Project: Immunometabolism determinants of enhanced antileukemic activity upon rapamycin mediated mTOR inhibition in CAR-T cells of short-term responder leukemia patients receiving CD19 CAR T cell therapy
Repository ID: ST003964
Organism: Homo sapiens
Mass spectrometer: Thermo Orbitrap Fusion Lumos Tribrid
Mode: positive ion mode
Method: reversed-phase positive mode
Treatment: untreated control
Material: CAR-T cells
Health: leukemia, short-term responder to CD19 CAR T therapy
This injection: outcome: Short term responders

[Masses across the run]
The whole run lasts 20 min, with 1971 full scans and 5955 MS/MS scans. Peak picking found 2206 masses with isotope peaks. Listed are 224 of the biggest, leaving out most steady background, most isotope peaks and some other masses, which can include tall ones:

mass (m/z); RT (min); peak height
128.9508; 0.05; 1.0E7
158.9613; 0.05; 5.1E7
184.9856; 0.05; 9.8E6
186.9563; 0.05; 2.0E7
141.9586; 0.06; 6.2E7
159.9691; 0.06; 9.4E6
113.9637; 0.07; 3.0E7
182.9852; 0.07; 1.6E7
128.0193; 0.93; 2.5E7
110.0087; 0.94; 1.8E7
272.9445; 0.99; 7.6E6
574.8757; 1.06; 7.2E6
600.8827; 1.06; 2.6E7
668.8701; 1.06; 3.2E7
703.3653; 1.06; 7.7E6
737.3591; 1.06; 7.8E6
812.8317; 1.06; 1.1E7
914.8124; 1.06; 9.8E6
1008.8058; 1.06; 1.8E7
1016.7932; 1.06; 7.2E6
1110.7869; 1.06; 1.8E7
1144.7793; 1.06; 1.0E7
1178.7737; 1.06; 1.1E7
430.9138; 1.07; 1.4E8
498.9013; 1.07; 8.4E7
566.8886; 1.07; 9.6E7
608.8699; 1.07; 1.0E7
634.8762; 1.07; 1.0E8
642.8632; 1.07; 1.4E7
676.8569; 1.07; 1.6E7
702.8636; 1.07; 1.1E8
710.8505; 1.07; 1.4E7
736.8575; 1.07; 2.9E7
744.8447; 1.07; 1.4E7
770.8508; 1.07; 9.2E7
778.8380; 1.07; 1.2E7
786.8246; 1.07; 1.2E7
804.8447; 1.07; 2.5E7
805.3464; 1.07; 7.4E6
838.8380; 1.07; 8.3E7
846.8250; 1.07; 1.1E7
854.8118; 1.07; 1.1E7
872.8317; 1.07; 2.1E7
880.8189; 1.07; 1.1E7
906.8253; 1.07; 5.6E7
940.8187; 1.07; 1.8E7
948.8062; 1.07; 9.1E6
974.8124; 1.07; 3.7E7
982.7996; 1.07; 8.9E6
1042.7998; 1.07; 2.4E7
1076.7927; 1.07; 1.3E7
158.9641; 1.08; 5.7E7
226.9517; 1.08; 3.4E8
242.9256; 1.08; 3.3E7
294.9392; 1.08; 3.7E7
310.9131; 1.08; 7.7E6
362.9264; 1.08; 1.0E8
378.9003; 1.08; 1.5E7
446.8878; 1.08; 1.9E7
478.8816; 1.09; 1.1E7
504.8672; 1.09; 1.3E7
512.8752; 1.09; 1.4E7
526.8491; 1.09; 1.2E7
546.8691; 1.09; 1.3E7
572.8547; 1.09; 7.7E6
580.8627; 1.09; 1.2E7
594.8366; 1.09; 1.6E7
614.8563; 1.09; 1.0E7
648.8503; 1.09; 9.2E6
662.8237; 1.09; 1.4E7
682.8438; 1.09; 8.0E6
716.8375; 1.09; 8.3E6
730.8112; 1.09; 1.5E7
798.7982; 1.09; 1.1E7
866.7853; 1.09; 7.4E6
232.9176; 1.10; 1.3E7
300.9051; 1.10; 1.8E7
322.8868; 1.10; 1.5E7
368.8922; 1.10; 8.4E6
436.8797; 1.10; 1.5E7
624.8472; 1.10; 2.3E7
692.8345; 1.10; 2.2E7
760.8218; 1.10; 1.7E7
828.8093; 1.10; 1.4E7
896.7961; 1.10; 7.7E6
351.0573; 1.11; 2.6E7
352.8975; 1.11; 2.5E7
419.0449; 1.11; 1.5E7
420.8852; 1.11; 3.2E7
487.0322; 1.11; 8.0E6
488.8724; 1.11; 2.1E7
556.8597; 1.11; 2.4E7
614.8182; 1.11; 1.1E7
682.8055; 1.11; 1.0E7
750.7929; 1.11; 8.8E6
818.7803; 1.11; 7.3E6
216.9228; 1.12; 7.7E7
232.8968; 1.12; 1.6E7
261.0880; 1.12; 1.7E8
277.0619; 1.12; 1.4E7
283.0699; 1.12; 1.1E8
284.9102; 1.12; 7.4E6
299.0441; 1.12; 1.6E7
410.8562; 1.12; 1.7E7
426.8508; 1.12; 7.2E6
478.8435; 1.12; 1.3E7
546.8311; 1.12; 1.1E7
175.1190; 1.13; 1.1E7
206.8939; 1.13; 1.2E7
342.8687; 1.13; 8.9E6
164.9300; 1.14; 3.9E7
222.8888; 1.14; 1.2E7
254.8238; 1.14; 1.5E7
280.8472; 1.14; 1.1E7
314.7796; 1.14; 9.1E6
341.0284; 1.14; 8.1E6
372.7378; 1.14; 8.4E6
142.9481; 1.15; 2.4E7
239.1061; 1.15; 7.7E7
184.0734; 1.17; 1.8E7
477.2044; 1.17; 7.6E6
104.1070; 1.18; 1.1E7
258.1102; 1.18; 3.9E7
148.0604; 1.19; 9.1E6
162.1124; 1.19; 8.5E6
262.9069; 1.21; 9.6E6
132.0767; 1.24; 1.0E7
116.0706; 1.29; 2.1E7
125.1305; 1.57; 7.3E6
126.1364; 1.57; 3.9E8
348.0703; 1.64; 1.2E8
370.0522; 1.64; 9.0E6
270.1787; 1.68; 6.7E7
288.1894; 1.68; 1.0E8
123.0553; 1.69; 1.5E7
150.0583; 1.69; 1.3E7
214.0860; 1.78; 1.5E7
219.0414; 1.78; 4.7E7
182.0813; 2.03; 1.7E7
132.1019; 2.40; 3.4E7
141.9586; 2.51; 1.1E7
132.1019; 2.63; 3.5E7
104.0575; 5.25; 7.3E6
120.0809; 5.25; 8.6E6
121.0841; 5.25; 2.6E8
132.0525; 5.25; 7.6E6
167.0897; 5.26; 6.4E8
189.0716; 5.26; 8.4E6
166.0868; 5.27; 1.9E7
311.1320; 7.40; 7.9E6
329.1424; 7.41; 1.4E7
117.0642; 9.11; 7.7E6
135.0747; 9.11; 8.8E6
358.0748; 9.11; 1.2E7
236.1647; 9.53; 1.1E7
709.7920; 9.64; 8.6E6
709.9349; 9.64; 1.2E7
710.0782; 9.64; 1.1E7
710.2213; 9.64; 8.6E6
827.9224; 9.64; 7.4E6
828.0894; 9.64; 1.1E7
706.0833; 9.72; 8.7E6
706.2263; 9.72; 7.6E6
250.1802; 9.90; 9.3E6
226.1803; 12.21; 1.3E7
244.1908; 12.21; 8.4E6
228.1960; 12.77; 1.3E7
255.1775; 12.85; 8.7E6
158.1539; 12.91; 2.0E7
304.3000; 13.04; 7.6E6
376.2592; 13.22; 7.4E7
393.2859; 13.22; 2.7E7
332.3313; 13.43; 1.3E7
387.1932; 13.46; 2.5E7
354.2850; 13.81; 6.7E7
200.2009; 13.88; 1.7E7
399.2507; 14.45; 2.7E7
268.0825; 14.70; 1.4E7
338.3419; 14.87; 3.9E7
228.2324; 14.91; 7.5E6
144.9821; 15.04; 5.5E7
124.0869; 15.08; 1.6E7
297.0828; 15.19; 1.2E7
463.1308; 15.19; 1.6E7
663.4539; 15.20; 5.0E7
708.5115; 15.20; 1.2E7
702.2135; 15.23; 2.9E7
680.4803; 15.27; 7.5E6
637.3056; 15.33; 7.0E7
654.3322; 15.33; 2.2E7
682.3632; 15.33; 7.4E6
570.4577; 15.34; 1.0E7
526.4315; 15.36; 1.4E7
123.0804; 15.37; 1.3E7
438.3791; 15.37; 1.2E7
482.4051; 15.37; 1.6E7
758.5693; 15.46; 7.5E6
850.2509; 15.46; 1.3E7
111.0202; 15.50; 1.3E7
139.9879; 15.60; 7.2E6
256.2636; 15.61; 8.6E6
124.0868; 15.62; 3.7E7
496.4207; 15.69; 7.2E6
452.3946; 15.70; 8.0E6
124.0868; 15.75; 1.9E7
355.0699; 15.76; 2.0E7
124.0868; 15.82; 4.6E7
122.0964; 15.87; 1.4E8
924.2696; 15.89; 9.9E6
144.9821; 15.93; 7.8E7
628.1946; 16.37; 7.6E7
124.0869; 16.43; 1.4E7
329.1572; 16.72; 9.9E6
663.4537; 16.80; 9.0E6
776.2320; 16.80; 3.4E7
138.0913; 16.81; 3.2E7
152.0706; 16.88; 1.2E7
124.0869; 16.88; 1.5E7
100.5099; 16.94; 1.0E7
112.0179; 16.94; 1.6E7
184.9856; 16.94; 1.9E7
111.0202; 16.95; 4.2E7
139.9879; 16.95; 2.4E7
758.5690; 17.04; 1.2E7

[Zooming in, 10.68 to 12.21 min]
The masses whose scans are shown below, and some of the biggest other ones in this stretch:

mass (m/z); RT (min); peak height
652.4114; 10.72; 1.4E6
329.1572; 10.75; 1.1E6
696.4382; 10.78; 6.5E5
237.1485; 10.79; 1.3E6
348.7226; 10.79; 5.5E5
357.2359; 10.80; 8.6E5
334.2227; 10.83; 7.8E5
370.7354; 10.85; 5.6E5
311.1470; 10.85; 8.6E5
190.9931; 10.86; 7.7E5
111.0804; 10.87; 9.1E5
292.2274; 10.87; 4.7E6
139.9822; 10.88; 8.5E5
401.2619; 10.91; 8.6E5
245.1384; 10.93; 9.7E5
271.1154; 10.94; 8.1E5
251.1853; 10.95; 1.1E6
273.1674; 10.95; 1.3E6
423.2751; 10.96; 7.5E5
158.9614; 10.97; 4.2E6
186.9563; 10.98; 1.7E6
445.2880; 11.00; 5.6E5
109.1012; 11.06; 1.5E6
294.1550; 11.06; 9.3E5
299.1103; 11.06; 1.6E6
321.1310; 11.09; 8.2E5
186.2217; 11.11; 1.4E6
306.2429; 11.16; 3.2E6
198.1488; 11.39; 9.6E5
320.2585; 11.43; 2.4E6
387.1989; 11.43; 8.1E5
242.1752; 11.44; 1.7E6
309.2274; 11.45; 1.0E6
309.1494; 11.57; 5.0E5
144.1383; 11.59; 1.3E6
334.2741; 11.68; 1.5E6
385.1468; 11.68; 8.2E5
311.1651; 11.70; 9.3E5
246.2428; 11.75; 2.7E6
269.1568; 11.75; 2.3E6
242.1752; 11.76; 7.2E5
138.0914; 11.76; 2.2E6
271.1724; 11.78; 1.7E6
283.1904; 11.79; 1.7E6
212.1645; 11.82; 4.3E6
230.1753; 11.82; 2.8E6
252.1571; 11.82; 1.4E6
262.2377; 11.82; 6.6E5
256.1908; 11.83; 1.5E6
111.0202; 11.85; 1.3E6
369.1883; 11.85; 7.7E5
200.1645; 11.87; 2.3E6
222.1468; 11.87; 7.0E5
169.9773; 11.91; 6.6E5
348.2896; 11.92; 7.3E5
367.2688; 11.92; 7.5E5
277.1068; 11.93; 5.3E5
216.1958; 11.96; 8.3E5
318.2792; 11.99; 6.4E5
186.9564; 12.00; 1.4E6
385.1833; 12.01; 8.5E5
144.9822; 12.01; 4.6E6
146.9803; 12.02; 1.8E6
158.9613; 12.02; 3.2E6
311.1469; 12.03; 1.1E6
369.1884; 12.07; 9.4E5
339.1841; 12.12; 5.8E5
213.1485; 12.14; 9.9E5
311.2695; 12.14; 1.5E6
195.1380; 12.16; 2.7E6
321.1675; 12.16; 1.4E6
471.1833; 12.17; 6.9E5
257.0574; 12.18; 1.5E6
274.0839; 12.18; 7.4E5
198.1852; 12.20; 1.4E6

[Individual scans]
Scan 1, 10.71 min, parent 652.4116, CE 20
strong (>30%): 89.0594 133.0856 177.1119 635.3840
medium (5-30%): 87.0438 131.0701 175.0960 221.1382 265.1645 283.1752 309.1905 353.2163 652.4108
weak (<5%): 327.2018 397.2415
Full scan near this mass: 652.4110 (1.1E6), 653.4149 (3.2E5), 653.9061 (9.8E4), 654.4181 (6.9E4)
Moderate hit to HO-PEG14-OH, OCCOCCOCCOCCOCCOCCOCCOCCOCCOCCOCCOCCOCCOCCO; C28H58O15 as [M+NH4]+. The formula is firmer than the structure.
Fragment ions:
- 652.4108 precursor
- 353.2163 C16H33O8+
- 221.1382 C10H21O5+
- 177.1119 C8H17O4+
- 175.0960 C8H15O4+
- 133.0856 C6H13O3+
- 131.0701 C6H11O3+
- 89.0594 C4H9O2+
- 87.0438 C4H7O2+

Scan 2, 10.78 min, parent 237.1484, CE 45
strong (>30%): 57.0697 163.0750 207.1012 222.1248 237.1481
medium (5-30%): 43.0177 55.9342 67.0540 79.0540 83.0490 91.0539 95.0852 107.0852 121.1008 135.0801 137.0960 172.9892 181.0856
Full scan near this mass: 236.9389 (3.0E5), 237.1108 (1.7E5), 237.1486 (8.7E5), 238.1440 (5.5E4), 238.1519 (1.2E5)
Composition C14H21O3+; not identified further.
Fragment ions:
- 237.1481 precursor
- 222.1248 C13H18O3+•
- 207.1012 C12H15O3+ (C2H6 lost)
- 181.0856 C10H13O3+ (C4H8 lost)
- 163.0750 C10H11O2+ (C4H10O lost)
- 137.0960 C9H13O+ (C5H8O2 lost)
- 135.0801 C9H11O+ (C5H10O2 lost)
- 121.1008 C9H13+ (C5H8O3 lost)
- 107.0852 C8H11+ (C6H10O3 lost)
- 95.0852 C7H11+ (C7H10O3 lost)
- 91.0539 C7H7+ (C7H14O3 lost)
- 83.0490 C5H7O+ (C9H14O2 lost)
- 79.0540 C6H7+ (C8H14O3 lost)
- 67.0540 C5H7+ (C9H14O3 lost)
- 57.0697 C4H9+ (C10H12O3 lost)
- 43.0177 C2H3O+ (C12H18O2 lost)

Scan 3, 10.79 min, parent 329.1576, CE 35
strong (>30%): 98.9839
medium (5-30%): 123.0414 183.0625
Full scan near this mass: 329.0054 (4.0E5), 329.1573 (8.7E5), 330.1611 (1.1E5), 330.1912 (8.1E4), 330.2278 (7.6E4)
Tentative formulas, best first: C14H26NaO7+ 0.15.

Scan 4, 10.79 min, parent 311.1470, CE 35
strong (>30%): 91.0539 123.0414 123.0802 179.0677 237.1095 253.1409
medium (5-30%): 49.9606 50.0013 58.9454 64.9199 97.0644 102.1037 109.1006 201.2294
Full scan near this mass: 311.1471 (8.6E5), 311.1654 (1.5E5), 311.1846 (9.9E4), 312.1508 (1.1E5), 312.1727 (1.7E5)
Likely formula C14H24O6 ([M+Na]+, ion C14H24NaO6+). This scan alone may not settle the call.
Fragment ions:
- 253.1409 C12H22NaO4+ (C2H2O2 lost)
- 237.1095 C11H18NaO4+ (C3H6O2 lost)
- 179.0677 C8H12NaO3+ (C6H12O3 lost)
- 123.0802 C8H11O+ (C6H13NaO5 lost)
- 123.0414 C5H8NaO2+ (C9H16O4 lost)
- 109.1006 C8H13+
- 97.0644 C6H9O+
- 91.0539 C7H7+

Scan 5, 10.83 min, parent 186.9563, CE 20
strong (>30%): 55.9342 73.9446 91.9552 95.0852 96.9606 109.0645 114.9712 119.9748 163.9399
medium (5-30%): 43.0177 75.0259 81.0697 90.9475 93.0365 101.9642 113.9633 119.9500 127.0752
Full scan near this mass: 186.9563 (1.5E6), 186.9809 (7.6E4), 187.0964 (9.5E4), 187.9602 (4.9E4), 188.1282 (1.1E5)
Likely inorganic or metal-containing ion.

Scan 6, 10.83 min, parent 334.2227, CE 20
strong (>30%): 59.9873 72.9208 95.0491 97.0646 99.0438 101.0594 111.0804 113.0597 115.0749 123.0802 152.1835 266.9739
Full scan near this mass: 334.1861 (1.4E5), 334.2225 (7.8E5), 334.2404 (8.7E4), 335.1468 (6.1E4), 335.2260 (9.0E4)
Composition C16H32NO6+; not identified further. Another ion of the same compound would help confirm this.
Fragment ions:
- 123.0802 C8H11O+
- 115.0749 C6H11O2+
- 113.0597 C6H9O2+
- 111.0804 C7H11O+
- 101.0594 C5H9O2+
- 99.0438 C5H7O2+
- 97.0646 C6H9O+
- 95.0491 C6H7O+

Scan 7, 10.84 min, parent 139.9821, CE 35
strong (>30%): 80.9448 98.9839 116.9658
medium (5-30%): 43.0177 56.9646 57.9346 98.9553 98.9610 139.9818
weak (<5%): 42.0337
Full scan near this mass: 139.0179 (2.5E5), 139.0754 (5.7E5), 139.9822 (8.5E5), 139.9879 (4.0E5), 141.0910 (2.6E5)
Likely inorganic or metal-containing ion.

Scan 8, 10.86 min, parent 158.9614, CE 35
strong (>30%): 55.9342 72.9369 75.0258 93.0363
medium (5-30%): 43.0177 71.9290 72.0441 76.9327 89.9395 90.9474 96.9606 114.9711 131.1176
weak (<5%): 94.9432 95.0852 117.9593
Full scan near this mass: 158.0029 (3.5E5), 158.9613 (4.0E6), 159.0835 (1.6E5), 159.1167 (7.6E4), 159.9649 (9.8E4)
Likely salt cluster ion.

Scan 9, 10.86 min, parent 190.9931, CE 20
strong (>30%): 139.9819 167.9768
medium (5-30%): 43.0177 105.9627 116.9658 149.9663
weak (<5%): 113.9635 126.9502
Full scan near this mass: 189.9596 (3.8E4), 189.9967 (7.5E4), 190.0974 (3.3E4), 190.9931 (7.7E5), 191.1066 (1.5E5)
Likely inorganic or metal-containing ion.

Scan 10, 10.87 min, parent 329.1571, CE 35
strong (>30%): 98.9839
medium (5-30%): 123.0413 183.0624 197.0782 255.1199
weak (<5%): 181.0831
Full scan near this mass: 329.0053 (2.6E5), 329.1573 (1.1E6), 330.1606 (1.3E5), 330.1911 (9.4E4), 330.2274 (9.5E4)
Best ion formula, uncertain: C14H26NaO7+. Another ion of the same compound would help confirm this.
Fragment ions:
- 255.1199 C11H20NaO5+ (C3H6O2 lost)
- 197.0782 C8H14NaO4+ (C6H12O3 lost)
- 183.0624 C7H12NaO4+ (C7H14O3 lost)
- 181.0831 C8H14NaO3+ (C6H12O4 lost)
- 123.0413 C5H8NaO2+

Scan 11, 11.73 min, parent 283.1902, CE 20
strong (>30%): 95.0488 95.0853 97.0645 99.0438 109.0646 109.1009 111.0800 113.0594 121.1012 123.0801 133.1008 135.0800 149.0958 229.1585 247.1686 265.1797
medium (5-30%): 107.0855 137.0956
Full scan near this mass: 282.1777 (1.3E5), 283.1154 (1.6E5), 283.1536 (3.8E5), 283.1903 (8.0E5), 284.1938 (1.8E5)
Likely formula C16H26O4 ([M+H]+, ion C16H27O4+).
Fragment ions:
- 265.1797 C16H25O3+ (H2O lost)
- 247.1686 C16H23O2+ (2 H2O lost)
- 229.1585 C16H21O+ (3 H2O lost)
- 149.0958 C10H13O+ (C6H14O3 lost)
- 137.0956 C9H13O+ (C7H14O3 lost)
- 135.0800 C9H11O+ (C7H16O3 lost)
- 133.1008 C10H13+ (C6H14O4 lost)
- 123.0801 C8H11O+ (C8H16O3 lost)
- 121.1012 C9H13+ (C7H14O4 lost)
- 113.0594 C6H9O2+ (C10H18O2 lost)
- 111.0800 C7H11O+ (C9H16O3 lost)
- 109.1009 C8H13+ (C8H14O4 lost)
- 109.0646 C7H9O+ (C9H18O3 lost)
- 107.0855 C8H11+ (C8H16O4 lost)
- 99.0438 C5H7O2+ (C11H20O2 lost)
- 97.0645 C6H9O+ (C10H18O3 lost)
- 95.0853 C7H11+ (C9H16O4 lost)
- 95.0488 C6H7O+ (C10H20O3 lost)

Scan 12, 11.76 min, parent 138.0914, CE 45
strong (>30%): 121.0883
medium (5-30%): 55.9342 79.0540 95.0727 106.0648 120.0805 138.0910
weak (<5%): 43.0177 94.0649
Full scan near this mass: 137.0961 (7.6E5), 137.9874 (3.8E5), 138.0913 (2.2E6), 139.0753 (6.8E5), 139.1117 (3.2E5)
Composition C8H12NO+; not identified further.
Fragment ions:
- 138.0910 precursor
- 121.0883 C8H11N+•
- 120.0805 C8H10N+ (H2O lost)
- 106.0648 C7H8N+ (CH4O lost)
- 94.0649 C6H8N+ (C2H4O lost)
- 79.0540 C6H7+ (C2H5NO lost)
- 43.0177 C2H3O+ (C6H9N lost)
Chance of each structure:
- 0.17 2,4,6-Trimethylpyridine 1-oxide, Cc1cc(C)[n+]([O-])c(C)c1 as [M+H]+
- 0.06 1-hydroxy-2,3,6-trimethylpyridin-1-ium, Cc1ccc(C)[n+](O)c1C as [M]+
- 0.77 not listed

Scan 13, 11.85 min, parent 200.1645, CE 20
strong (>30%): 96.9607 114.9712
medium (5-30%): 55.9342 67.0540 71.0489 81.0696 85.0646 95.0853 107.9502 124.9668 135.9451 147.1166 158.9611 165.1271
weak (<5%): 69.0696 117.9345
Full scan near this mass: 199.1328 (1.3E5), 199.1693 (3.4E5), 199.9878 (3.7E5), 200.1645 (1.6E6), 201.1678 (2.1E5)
Best ion formula, uncertain: C11H22NO2+. This spectrum alone may not be enough to confirm it. Much of the strong signal is not assigned to this ion.

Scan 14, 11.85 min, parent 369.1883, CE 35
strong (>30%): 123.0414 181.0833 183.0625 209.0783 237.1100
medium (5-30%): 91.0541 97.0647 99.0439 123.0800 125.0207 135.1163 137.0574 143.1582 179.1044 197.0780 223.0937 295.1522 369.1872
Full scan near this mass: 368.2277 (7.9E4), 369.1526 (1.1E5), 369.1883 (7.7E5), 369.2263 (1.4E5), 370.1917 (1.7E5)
Likely formula C17H30O7 ([M+Na]+, ion C17H30NaO7+).
Fragment ions:
- 369.1872 precursor
- 237.1100 C11H18NaO4+ (C6H12O3 lost)
- 223.0937 C10H16NaO4+ (C7H14O3 lost)
- 209.0783 C9H14NaO4+ (C8H16O3 lost)
- 197.0780 C8H14NaO4+ (C9H16O3 lost)
- 183.0625 C7H12NaO4+ (C10H18O3 lost)
- 181.0833 C8H14NaO3+ (C9H16O4 lost)
- 179.1044 C9H16NaO2+ (C8H14O5 lost)
- 137.0574 C6H10NaO2+
- 135.1163 C10H15+
- 125.0207 C4H6NaO3+
- 123.0800 C8H11O+
- 123.0414 C5H8NaO2+
- 99.0439 C5H7O2+
- 97.0647 C6H9O+
- 91.0541 C7H7+

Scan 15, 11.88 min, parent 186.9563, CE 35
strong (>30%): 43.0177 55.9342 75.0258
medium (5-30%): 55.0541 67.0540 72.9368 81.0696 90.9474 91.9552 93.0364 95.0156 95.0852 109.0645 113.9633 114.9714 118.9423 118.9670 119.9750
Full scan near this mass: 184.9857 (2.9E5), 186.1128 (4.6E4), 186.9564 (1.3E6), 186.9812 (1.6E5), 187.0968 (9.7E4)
Probably not a sample metabolite as such: iron adduct ion, FeC4H5NO4+.

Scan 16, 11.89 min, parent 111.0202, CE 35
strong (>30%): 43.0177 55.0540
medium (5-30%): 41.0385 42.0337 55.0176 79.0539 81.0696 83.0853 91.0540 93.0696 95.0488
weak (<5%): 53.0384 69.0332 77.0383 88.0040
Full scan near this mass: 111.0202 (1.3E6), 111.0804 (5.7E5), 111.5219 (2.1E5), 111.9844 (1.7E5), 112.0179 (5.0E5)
Fragments with one fitting formula: 55.0176 C3H3O+, 43.0177 C2H3O+.

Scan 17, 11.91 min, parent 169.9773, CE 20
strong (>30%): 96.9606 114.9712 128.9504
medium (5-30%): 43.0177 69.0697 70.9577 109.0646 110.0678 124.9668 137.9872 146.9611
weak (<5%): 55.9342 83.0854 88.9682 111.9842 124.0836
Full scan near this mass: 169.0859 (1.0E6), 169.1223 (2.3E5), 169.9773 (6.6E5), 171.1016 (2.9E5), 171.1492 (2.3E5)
Likely inorganic or metal-containing ion.

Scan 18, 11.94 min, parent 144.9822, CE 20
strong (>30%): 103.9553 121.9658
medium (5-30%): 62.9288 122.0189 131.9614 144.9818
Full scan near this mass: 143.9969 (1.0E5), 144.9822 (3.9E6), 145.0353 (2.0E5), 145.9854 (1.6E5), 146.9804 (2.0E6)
Likely inorganic or metal-containing ion. This scan alone may not settle the call.

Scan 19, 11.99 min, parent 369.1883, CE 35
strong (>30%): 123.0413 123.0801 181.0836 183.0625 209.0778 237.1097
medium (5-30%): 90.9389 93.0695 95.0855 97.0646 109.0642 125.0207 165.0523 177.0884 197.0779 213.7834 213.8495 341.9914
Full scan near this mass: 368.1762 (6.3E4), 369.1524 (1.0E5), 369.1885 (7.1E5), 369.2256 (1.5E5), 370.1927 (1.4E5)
Likely formula C17H30O7 ([M+Na]+, ion C17H30NaO7+). This scan alone may not settle the call.
Fragment ions:
- 237.1097 C11H18NaO4+ (C6H12O3 lost)
- 209.0778 C9H14NaO4+ (C8H16O3 lost)
- 197.0779 C8H14NaO4+ (C9H16O3 lost)
- 183.0625 C7H12NaO4+ (C10H18O3 lost)
- 181.0836 C8H14NaO3+ (C9H16O4 lost)
- 177.0884 C9H14NaO2+ (C8H16O5 lost)
- 165.0523 C7H10NaO3+
- 125.0207 C4H6NaO3+
- 123.0801 C8H11O+
- 123.0413 C5H8NaO2+
- 109.0642 C7H9O+
- 97.0646 C6H9O+
- 95.0855 C7H11+
- 93.0695 C7H9+

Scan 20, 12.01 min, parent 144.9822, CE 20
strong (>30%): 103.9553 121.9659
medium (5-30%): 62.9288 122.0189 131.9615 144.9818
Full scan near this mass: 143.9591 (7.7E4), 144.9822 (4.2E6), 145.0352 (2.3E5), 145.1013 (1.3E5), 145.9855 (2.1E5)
Likely inorganic or metal-containing ion.

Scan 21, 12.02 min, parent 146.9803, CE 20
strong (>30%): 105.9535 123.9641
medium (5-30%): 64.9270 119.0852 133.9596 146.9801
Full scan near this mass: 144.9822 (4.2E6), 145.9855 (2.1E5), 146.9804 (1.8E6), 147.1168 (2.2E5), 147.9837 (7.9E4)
Likely inorganic or metal-containing ion.

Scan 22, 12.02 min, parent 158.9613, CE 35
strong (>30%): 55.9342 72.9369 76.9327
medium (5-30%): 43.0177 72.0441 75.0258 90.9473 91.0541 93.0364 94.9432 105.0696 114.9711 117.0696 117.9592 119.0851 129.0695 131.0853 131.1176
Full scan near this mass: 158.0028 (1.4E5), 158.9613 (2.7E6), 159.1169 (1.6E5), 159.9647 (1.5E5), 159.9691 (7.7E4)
Likely salt cluster ion.

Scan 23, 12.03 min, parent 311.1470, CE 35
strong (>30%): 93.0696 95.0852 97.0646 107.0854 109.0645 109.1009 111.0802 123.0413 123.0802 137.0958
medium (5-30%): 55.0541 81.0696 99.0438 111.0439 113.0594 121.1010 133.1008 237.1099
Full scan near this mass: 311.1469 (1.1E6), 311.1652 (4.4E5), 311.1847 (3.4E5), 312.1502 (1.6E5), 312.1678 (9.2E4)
Best ion formula, uncertain: C14H24NaO6+. This scan alone may not settle the call.
Fragment ions:
- 237.1099 C11H18NaO4+ (C3H6O2 lost)
- 137.0958 C9H13O+ (C5H11NaO5 lost)
- 133.1008 C10H13+
- 123.0802 C8H11O+ (C6H13NaO5 lost)
- 123.0413 C5H8NaO2+ (C9H16O4 lost)
- 121.1010 C9H13+ (C5H11NaO6 lost)
- 113.0594 C6H9O2+ (C8H15NaO4 lost)
- 111.0802 C7H11O+
- 111.0439 C6H7O2+
- 109.1009 C8H13+
- 109.0645 C7H9O+
- 107.0854 C8H11+
- 99.0438 C5H7O2+
- 97.0646 C6H9O+
- 95.0852 C7H11+
- 93.0696 C7H9+
- 81.0696 C6H9+
- 55.0541 C4H7+

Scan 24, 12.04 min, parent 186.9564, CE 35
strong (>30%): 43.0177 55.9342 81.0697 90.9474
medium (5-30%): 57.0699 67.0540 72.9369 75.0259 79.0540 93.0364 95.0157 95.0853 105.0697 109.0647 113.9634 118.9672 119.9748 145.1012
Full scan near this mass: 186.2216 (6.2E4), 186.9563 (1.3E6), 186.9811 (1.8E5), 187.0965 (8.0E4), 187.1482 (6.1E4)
Probably not a sample metabolite as such: iron adduct ion, FeC4H5NO4+.

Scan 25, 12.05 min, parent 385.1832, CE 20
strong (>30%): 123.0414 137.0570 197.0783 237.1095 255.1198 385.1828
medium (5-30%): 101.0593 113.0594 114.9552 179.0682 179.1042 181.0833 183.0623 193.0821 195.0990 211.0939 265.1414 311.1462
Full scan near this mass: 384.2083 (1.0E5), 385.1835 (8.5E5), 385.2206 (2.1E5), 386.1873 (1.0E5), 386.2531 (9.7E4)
Best ion formula, uncertain: C17H30NaO8+.
Fragment ions:
- 385.1828 precursor
- 311.1462 C14H24NaO6+ (C3H6O2 lost)
- 255.1198 C11H20NaO5+ (C6H10O3 lost)
- 237.1095 C11H18NaO4+ (C6H12O4 lost)
- 211.0939 C9H16NaO4+ (C8H14O4 lost)
- 197.0783 C8H14NaO4+ (C9H16O4 lost)
- 195.0990 C9H16NaO3+ (C8H14O5 lost)
- 193.0821 C9H14NaO3+ (C8H16O5 lost)
- 183.0623 C7H12NaO4+
- 181.0833 C8H14NaO3+
- 179.1042 C9H16NaO2+
- 179.0682 C8H12NaO3+
- 137.0570 C6H10NaO2+
- 123.0414 C5H8NaO2+
- 113.0594 C6H9O2+
- 101.0593 C5H9O2+

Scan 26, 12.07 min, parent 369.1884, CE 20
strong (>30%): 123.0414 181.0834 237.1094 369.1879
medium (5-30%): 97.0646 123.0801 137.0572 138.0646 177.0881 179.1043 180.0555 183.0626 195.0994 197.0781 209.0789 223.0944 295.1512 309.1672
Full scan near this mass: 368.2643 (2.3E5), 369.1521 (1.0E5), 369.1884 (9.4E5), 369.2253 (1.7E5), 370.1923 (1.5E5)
Likely formula C17H30O7 ([M+Na]+, ion C17H30NaO7+).
Fragment ions:
- 369.1879 precursor
- 309.1672 C15H26NaO5+ (C2H4O2 lost)
- 295.1512 C14H24NaO5+ (C3H6O2 lost)
- 237.1094 C11H18NaO4+ (C6H12O3 lost)
- 223.0944 C10H16NaO4+ (C7H14O3 lost)
- 209.0789 C9H14NaO4+ (C8H16O3 lost)
- 197.0781 C8H14NaO4+ (C9H16O3 lost)
- 195.0994 C9H16NaO3+ (C8H14O4 lost)
- 183.0626 C7H12NaO4+ (C10H18O3 lost)
- 181.0834 C8H14NaO3+ (C9H16O4 lost)
- 179.1043 C9H16NaO2+ (C8H14O5 lost)
- 177.0881 C9H14NaO2+ (C8H16O5 lost)
- 137.0572 C6H10NaO2+
- 123.0801 C8H11O+
- 123.0414 C5H8NaO2+
- 97.0646 C6H9O+

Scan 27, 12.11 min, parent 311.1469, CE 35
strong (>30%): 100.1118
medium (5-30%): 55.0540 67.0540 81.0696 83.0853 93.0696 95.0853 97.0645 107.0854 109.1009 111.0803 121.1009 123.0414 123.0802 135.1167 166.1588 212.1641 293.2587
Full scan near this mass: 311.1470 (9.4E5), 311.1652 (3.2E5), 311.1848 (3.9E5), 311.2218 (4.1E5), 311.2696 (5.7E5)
Best ion formula, uncertain: C14H24NaO6+. This scan alone may not settle the call. Much of the strong signal is not assigned to this ion. The spectrum may be mixed.

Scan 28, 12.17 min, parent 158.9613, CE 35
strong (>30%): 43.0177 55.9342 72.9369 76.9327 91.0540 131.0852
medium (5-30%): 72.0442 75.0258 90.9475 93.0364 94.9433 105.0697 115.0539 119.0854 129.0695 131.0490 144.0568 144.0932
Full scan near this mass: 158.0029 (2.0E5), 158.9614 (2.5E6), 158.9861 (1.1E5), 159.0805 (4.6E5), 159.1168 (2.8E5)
Likely salt cluster ion.

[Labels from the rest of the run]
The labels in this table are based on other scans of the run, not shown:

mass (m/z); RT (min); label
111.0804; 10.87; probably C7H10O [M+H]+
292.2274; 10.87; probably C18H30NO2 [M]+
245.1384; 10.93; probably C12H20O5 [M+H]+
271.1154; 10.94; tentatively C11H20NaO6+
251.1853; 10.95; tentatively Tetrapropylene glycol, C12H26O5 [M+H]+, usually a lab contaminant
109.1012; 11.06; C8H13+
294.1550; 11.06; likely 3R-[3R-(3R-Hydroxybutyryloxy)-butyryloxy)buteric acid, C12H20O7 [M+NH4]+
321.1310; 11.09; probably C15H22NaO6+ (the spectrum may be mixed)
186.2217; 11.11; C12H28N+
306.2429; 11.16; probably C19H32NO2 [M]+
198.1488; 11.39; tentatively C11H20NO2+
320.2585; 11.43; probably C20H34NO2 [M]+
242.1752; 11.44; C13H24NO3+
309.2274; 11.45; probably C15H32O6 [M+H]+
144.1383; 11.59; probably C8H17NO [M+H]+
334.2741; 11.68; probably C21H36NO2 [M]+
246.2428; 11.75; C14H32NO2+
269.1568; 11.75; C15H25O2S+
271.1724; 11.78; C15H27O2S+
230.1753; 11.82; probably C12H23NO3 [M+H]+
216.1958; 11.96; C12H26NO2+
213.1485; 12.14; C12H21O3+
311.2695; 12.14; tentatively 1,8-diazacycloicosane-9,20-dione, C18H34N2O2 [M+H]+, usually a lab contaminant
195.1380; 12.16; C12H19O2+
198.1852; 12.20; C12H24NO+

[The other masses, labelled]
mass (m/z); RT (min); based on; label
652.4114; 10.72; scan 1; tentatively HO-PEG14-OH or an isomer, C28H58O15 [M+NH4]+, usually a lab contaminant
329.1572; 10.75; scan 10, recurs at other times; tentatively C14H26NaO7+ (perhaps background, or a peak's tail)
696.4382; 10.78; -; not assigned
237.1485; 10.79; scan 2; C14H21O3+
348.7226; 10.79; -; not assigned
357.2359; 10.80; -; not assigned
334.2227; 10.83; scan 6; probably C16H32NO6+
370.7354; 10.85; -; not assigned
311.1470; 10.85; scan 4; probably C14H24O6 [M+Na]+
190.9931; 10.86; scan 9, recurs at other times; probably an inorganic or metal-containing ion (perhaps background, or a peak's tail)
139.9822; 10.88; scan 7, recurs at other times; probably an inorganic or metal-containing ion (perhaps background, or a peak's tail)
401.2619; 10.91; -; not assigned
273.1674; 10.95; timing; probably [M+Na]+ of the molecule that gives 251.1853 (tentatively Tetrapropylene glycol), usually a lab contaminant
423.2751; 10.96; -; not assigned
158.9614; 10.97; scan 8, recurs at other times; probably a salt cluster ion (perhaps background, or a peak's tail)
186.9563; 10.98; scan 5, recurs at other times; probably an inorganic or metal-containing ion (perhaps background, or a peak's tail)
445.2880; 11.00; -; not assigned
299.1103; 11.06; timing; probably [M+Na]+ of the molecule that gives 294.1550 (C12H20O7)
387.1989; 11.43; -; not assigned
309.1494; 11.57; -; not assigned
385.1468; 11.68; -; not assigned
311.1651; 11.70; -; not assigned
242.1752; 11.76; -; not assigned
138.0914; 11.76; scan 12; C8H12NO+
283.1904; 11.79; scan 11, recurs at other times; probably C16H26O4 [M+H]+ (perhaps background, or a peak's tail)
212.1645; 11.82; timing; probably [M+H-H2O]+ of the molecule that gives 230.1753 (C12H23NO3)
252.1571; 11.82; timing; probably [M+Na]+ of the molecule that gives 230.1753 (C12H23NO3)
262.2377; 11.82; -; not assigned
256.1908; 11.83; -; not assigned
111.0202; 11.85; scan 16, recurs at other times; not assigned (perhaps background, or a peak's tail)
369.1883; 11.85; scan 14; probably C17H30O7 [M+Na]+
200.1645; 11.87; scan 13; tentatively C11H22NO2+ (the spectrum may be mixed)
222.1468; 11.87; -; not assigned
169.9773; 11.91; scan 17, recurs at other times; probably an inorganic or metal-containing ion (perhaps background, or a peak's tail)
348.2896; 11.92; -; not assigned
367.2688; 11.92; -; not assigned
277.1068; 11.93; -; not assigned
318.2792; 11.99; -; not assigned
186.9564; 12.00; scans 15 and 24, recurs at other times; probably an iron adduct ion (perhaps background, or a peak's tail)
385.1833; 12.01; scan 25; tentatively C17H30NaO8+
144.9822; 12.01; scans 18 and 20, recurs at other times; probably an inorganic or metal-containing ion (perhaps background, or a peak's tail)
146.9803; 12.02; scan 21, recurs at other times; probably an inorganic or metal-containing ion (perhaps background, or a peak's tail)
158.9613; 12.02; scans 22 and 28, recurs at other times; probably a salt cluster ion (perhaps background, or a peak's tail)
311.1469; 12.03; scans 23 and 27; tentatively C14H24NaO6+
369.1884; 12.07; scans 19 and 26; probably C17H30O7 [M+Na]+
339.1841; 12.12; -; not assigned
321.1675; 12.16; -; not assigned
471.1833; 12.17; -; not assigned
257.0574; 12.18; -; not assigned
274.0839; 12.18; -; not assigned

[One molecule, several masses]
- At 10.95 min, 2 masses probably come from one molecule, tentatively Tetrapropylene glycol (C12H26O5), usually a lab contaminant: 251.1853 [M+H]+ and 273.1674 [M+Na]+.
- At 11.06 min, 2 masses probably come from one molecule, likely 3R-[3R-(3R-Hydroxybutyryloxy)-butyryloxy)buteric acid (C12H20O7): 294.1550 [M+NH4]+ and 299.1103 [M+Na]+.
- At 11.82 min, 3 masses probably come from one molecule, C12H23NO3: 230.1753 [M+H]+, 252.1571 [M+Na]+ and 212.1645 [M+H-H2O]+.